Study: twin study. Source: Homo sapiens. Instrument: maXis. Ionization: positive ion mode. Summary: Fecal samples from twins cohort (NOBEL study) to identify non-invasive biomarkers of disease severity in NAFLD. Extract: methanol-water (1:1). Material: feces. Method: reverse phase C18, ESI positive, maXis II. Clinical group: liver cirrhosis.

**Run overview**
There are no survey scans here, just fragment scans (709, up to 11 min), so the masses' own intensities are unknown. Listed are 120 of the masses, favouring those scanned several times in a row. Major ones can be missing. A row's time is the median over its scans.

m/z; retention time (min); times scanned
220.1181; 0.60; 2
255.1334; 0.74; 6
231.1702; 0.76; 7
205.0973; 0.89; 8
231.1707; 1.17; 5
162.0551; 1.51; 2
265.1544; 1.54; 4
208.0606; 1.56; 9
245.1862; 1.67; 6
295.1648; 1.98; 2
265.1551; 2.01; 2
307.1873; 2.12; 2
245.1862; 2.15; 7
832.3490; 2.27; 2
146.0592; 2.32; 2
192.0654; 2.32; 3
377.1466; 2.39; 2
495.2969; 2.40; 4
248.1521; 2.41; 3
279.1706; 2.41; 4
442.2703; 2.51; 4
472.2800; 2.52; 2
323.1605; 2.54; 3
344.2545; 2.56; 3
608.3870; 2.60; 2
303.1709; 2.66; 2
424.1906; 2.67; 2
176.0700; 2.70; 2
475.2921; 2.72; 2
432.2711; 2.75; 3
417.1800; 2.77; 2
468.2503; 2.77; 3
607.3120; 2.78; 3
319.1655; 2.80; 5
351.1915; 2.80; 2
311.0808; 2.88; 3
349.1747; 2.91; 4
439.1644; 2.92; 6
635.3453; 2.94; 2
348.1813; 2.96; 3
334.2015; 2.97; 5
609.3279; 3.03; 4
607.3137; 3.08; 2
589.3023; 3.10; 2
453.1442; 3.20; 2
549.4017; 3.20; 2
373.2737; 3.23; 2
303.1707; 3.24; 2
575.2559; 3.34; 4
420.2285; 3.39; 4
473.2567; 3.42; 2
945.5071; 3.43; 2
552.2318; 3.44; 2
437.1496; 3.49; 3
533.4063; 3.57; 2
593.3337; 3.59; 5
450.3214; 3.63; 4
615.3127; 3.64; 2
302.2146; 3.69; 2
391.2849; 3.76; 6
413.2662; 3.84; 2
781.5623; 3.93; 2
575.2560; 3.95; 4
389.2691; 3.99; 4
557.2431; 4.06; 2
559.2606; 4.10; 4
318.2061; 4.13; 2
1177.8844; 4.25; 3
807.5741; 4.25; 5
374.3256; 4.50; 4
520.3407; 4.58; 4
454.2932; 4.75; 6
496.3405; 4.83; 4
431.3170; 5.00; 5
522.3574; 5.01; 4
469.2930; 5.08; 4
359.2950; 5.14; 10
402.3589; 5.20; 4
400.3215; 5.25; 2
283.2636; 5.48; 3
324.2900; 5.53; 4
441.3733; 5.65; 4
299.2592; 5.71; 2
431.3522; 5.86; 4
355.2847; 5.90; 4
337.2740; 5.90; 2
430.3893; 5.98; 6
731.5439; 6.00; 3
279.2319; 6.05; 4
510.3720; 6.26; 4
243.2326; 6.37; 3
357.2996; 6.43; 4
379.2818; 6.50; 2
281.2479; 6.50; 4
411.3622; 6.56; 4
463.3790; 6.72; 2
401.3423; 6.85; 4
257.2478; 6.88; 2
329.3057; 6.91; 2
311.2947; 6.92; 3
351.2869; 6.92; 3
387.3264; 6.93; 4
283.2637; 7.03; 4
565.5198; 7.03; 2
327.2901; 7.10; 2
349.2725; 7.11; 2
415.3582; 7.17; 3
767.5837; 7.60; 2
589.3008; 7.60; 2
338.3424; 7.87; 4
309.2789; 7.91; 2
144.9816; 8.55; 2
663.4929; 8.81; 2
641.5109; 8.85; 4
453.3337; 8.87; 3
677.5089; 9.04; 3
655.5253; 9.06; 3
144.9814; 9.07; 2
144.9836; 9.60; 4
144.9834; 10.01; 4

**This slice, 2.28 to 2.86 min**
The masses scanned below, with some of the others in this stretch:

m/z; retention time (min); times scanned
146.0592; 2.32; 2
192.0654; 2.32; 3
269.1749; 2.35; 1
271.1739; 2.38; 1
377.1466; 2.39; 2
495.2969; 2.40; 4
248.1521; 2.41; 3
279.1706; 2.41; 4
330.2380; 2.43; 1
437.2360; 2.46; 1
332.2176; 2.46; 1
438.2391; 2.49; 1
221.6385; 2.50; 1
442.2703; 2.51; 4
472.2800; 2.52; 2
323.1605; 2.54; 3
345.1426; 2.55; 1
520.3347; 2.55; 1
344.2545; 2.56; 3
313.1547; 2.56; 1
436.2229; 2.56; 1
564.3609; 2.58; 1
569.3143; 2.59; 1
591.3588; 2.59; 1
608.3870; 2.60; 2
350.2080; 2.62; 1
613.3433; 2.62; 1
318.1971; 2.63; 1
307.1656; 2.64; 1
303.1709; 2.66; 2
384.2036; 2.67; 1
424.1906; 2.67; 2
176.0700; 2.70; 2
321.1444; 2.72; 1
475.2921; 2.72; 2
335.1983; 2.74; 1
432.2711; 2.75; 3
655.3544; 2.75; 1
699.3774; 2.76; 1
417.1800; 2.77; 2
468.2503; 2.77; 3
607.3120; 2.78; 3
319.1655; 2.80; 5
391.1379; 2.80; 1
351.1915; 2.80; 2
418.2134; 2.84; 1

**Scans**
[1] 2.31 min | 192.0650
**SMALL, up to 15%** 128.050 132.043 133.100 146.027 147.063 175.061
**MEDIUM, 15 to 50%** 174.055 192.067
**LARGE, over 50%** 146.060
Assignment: Likely (2-oxo-2,3-dihydro-1H-indol-3-yl)acetic acid, O=C(O)CC1C(O)=Nc2ccccc21 (C10H9NO3, [M+H]+). Likely class: Indoles and derivatives.
Candidates for C10H9NO3 [M+H]+, with the chance of each: (2-oxo-2,3-dihydro-1H-indol-3-yl)acetic acid, O=C(O)CC1C(O)=Nc2ccccc21: 0.78; 4-hydroxy-1,2-dihydroquinoline-2-carboxylic acid, O=C(O)C1C=C(O)c2ccccc2N1: 0.03; something else: 0.19
Assigned peaks: 128.050 C9H6N+ loss of CH2O2 + H2O; 146.060 C9H8NO+ loss of CH2O2; 174.055 C10H8NO2+ loss of H2O; 192.067 precursor

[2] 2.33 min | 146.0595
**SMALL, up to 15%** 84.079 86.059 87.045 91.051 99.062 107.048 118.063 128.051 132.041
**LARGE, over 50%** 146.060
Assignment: Ion formula probably C9H8NO+. A better scan would help confirm this.

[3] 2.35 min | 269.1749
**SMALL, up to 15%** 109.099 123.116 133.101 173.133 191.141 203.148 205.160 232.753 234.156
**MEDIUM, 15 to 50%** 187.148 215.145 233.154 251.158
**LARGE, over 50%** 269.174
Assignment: The ion is C15H25O4+.

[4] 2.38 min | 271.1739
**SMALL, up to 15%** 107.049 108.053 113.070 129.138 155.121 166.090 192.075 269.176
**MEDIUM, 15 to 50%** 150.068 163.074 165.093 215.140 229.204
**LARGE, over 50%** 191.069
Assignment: By mass alone: 129.138 C7H17N2+. Formula: undetermined. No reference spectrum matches.

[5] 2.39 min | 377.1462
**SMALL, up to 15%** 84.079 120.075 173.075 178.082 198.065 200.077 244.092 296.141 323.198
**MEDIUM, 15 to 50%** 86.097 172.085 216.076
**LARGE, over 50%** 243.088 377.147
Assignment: By mass alone: 86.097 C5H12N+. Formula: undetermined. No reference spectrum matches.

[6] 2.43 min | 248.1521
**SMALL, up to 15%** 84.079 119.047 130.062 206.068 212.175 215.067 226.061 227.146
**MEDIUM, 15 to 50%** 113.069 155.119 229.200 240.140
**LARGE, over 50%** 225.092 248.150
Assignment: Neutral losses: HCl to 212.175. Formula: undetermined. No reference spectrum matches.

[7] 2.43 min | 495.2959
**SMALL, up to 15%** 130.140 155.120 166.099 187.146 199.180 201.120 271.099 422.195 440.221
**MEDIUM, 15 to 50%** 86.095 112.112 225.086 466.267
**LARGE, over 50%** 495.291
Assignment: By mass alone: 112.112 C7H14N+. Formula: undetermined. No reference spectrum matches.

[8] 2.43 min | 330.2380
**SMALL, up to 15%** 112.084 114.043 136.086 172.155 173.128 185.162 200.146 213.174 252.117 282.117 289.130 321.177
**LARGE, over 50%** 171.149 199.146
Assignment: Ion formula probably C16H32N3O4+. A better scan would help confirm this.
Candidates for C16H31N3O4 [M+H]+, with the chance of each: Ile-Val-Val, CCC(C)C(N)C(=O)NC(C(=O)NC(C(=O)O)C(C)C)C(C)C: 0.32; Leu-Val-Val, CC(C)CC(N)C(=O)NC(C(=O)NC(C(=O)O)C(C)C)C(C)C: 0.07; Val-Ile-Val, CCC(C)C(NC(=O)C(N)C(C)C)C(=O)NC(C(=O)O)C(C)C: 0.07; Val-Leu-Val, CC(C)CC(NC(=O)C(N)C(C)C)C(=O)NC(C(=O)O)C(C)C: 0.03; something else: 0.51
Assigned peaks: 136.086 C7H10N3+; 171.149 C9H19N2O+; 173.128 C8H17N2O2+

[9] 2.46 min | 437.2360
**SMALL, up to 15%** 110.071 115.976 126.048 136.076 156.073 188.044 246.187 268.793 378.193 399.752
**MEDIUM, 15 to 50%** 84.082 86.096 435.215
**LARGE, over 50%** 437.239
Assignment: By mass alone: 86.096 C5H12N+. Formula: undetermined. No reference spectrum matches.

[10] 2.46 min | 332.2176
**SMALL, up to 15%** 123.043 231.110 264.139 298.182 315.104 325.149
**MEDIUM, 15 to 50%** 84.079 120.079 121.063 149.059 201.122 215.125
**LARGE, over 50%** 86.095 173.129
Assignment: The ion is C15H30N3O5+. A better scan would help confirm this.
Candidates for C15H29N3O5 [M+H]+, with the chance of each: Thr-Val-Leu, CC(C)CC(NC(=O)C(NC(=O)C(N)C(C)O)C(C)C)C(=O)O: 0.08; Ser-Ile-Ile, CCC(C)C(NC(=O)C(NC(=O)C(N)CO)C(C)CC)C(=O)O: 0.04; something else: 0.88
Assigned peaks: 86.095 C5H12N+; 120.079 C8H10N+; 121.063 C6H7N3+•; 123.043 C7H7O2+; 149.059 C9H9O2+; 201.122 C9H17N2O3+

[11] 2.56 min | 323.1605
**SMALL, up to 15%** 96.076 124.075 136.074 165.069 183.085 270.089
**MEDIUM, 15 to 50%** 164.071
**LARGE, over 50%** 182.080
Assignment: Ion C16H23N2O5+, likely [M+H]+ of C16H22N2O5; structure open. A better scan would help confirm this.
Assigned peaks: 124.075 C7H10NO+; 182.080 C9H12NO3+

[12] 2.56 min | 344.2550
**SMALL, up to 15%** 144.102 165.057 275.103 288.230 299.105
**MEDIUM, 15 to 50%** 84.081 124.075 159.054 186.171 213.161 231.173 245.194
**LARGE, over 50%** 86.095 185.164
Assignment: Ion formula probably C17H34N3O4+. A better scan would help confirm this.
Candidates for C17H33N3O4 [M+H]+, with the chance of each: Val-Ile-Ile, CCC(C)C(NC(=O)C(NC(=O)C(N)C(C)C)C(C)CC)C(=O)O: 0.06; Leu-Val-Ile, CCC(C)C(NC(=O)C(NC(=O)C(N)CC(C)C)C(C)C)C(=O)O: 0.06; Ile-Val-Ile, CCC(C)C(N)C(=O)NC(C(=O)NC(C(=O)O)C(C)CC)C(C)C: 0.04; Val-Ile-Leu, CCC(C)C(NC(=O)C(N)C(C)C)C(=O)NC(CC(C)C)C(=O)O: 0.04; Ile-Val-Leu, CCC(C)C(N)C(=O)NC(C(=O)NC(CC(C)C)C(=O)O)C(C)C: 0.03; something else: 0.77
Assigned peaks: 84.081 C5H10N+; 86.095 C5H12N+; 124.075 C7H10NO+; 144.102 C7H14NO2+; 159.054 C9H7N2O+; 185.164 C10H21N2O+; 231.173 C16H23O+

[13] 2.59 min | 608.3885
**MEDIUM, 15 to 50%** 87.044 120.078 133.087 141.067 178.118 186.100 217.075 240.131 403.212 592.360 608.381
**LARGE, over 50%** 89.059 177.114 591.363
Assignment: The ion is C26H58NO14+. A better scan would help confirm this.

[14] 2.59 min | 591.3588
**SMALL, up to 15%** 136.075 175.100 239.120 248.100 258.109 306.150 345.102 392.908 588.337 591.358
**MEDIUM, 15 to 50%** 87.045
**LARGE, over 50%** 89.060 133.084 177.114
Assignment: Likely HO-PEG13-OH, OCCOCCOCCOCCOCCOCCOCCOCCOCCOCCOCCOCCOCCO (C26H54O14, [M+H]+).

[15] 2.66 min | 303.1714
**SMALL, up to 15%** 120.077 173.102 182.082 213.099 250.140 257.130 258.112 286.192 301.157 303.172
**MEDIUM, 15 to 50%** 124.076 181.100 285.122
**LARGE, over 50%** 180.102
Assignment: Ion C17H23N2O3+, likely [M+H]+ of C17H22N2O3; structure open. A better scan would help confirm this.
Assigned peaks: 124.076 C7H10NO+; 180.102 C10H14NO2+; 181.100 C14H13+; 258.112 C15H16NO3+ loss of C2H7N; 303.172 precursor

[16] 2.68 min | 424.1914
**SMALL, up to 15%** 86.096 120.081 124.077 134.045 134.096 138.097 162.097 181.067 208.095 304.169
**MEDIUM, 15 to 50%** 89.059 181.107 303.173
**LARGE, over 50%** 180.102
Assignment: By mass alone: 134.096 C9H12N+, 134.045 C5H4N5+, 120.081 C8H10N+, 89.059 C4H9O2+, 86.096 C5H12N+. Formula: undetermined. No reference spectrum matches.

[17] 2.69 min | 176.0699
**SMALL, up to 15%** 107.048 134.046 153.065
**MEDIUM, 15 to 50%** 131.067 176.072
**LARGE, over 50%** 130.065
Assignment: Ion formula probably C10H10NO2+. A better scan would help confirm this.
Assigned peaks: 130.065 C9H8N+ loss of CH2O2; 176.072 precursor

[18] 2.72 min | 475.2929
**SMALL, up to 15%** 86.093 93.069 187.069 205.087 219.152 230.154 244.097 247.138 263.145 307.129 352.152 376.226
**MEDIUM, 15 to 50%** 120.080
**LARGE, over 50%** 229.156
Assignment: Ion formula probably C25H39N4O5+. A better scan would help confirm this.
Assigned peaks: 93.069 C7H9+; 120.080 C8H10N+; 229.156 C14H19N3+•; 247.138 C9H19N4O4+

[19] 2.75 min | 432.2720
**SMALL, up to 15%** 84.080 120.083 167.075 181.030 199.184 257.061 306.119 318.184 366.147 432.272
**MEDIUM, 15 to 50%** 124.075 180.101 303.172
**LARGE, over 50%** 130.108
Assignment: By mass alone: 84.080 C5H10N+. Formula: undetermined. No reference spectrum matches.

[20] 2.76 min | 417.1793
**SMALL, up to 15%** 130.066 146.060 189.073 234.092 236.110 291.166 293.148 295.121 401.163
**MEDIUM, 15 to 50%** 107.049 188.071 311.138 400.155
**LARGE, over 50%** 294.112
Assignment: Ion C25H25N2O4+, likely [M+H]+ of C25H24N2O4; structure open.
Assigned peaks: 107.049 C7H7O+; 146.060 C9H8NO+; 294.112 C18H16NO3+; 295.121 C21H15N2+; 311.138 C18H19N2O3+

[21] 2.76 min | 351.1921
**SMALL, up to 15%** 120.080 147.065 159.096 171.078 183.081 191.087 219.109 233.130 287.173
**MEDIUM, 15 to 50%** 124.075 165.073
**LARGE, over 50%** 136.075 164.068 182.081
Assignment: Ion formula probably C18H27N2O5+.
Assigned peaks: 120.080 C8H10N+; 124.075 C7H10NO+; 136.075 C8H10NO+; 147.065 C6H11O4+; 182.081 C9H12NO3+; 287.173 C17H23N2O2+ loss of CH2O2 + H2O

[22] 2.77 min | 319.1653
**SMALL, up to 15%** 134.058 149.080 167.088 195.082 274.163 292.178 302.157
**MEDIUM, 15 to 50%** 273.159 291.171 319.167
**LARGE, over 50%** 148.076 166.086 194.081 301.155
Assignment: Ion C17H23N2O4+, likely [M+H]+ of C17H22N2O4; structure open.
Assigned peaks: 148.076 C9H10NO+; 166.086 C9H12NO2+; 194.081 C10H12NO3+; 273.159 C16H21N2O2+ loss of CH2O2; 301.155 C17H21N2O3+ loss of H2O; 319.167 precursor

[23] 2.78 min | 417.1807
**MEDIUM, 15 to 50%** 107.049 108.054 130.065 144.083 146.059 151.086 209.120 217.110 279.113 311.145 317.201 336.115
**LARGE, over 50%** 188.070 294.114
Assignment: The ion is C25H25N2O4+. A better scan would help confirm this.

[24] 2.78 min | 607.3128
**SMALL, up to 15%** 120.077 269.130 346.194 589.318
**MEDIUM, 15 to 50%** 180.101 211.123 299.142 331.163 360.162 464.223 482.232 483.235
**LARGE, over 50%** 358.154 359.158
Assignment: Ion formula probably C33H43N4O7+.
Assigned peaks: 180.101 C10H14NO2+; 211.123 C14H15N2+; 299.142 C22H19O+; 331.163 C18H23N2O4+; 358.154 C22H20N3O2+; 359.158 C19H23N2O5+; 464.223 C22H32N4O7+•; 482.232 C31H32NO4+; 483.235 C28H35O7+

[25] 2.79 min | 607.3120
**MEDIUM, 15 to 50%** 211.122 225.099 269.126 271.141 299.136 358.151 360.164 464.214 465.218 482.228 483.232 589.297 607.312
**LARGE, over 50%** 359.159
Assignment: Ion formula probably C33H43N4O7+.
Assigned peaks: 211.122 C14H15N2+; 225.099 C11H15NO4+•; 269.126 C16H17N2O2+; 271.141 C13H21NO5+•; 299.136 C14H21NO6+•; 358.151 C19H22N2O5+•; 359.159 C19H23N2O5+; 607.312 precursor

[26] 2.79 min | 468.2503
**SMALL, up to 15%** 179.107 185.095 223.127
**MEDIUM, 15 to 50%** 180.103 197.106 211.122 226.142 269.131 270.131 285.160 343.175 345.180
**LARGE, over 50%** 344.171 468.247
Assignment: Formula: undetermined. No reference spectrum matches.

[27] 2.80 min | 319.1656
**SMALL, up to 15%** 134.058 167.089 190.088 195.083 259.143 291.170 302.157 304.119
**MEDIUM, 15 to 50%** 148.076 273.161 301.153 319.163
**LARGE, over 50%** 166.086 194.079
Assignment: The ion is C17H23N2O4+. A better scan would help confirm this.

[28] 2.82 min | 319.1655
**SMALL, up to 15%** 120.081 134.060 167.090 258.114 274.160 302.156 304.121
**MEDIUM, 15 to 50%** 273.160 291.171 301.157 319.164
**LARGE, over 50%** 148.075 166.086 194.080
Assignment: Ion C17H23N2O4+, likely [M+H]+ of C17H22N2O4; structure open.
Assigned peaks: 120.081 C8H10N+; 134.060 C8H8NO+; 148.075 C9H10NO+; 166.086 C9H12NO2+; 194.080 C10H12NO3+; 319.164 precursor

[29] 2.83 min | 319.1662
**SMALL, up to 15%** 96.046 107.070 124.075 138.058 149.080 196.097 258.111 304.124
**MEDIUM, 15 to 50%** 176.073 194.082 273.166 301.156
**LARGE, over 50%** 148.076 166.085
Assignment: Ion formula probably C17H23N2O4+. A better scan would help confirm this.

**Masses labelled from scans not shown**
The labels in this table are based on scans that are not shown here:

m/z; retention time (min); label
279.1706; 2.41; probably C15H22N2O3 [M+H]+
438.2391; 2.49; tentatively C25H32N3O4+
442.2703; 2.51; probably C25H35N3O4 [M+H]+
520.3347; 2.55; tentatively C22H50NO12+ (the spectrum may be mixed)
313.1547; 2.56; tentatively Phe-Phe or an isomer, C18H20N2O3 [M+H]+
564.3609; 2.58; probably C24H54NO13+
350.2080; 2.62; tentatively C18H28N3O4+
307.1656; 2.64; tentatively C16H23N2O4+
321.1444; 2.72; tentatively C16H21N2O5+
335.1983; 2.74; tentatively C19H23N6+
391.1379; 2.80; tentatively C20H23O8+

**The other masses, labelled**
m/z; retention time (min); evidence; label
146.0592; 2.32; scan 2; tentatively C9H8NO+
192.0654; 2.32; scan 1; likely (2-oxo-2,3-dihydro-1H-indol-3-yl)acetic acid, C10H9NO3 [M+H]+
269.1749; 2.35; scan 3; probably C15H25O4+
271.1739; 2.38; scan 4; not assigned
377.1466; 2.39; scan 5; not assigned
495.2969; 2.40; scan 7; not assigned
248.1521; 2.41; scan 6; not assigned
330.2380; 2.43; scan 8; tentatively C16H32N3O4+
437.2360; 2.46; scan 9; not assigned
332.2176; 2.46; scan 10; probably C15H30N3O5+
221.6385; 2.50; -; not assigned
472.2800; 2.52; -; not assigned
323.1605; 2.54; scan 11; probably C16H22N2O5 [M+H]+
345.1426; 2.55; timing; probably [M+Na]+ of the molecule that gives 323.1605 (C16H22N2O5)
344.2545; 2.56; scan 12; tentatively C17H34N3O4+
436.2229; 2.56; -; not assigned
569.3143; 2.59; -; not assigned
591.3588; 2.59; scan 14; likely HO-PEG13-OH, C26H54O14 [M+H]+, usually a lab contaminant
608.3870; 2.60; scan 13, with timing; probably [M+NH4]+ of the molecule that gives 591.3588 (likely HO-PEG13-OH), usually a lab contaminant
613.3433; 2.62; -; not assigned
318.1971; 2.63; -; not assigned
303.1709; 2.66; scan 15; probably C17H22N2O3 [M+H]+
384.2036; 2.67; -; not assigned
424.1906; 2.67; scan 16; not assigned
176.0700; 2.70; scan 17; tentatively C10H10NO2+
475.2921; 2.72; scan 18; tentatively C25H39N4O5+
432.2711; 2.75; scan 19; not assigned
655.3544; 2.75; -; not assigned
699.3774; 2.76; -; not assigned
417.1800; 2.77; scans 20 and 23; probably C25H24N2O4 [M+H]+
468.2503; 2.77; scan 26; not assigned
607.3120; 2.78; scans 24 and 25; tentatively C33H43N4O7+
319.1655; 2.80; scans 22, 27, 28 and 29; probably C17H22N2O4 [M+H]+
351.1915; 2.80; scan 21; tentatively C18H27N2O5+
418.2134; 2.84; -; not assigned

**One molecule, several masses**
- At 2.54 min, 2 masses probably come from one molecule, C16H22N2O5: 323.1605 [M+H]+ and 345.1426 [M+Na]+.
- At 2.59 min, 2 masses probably come from one molecule, likely HO-PEG13-OH (C26H54O14), usually a lab contaminant: 591.3588 [M+H]+ and 608.3870 [M+NH4]+.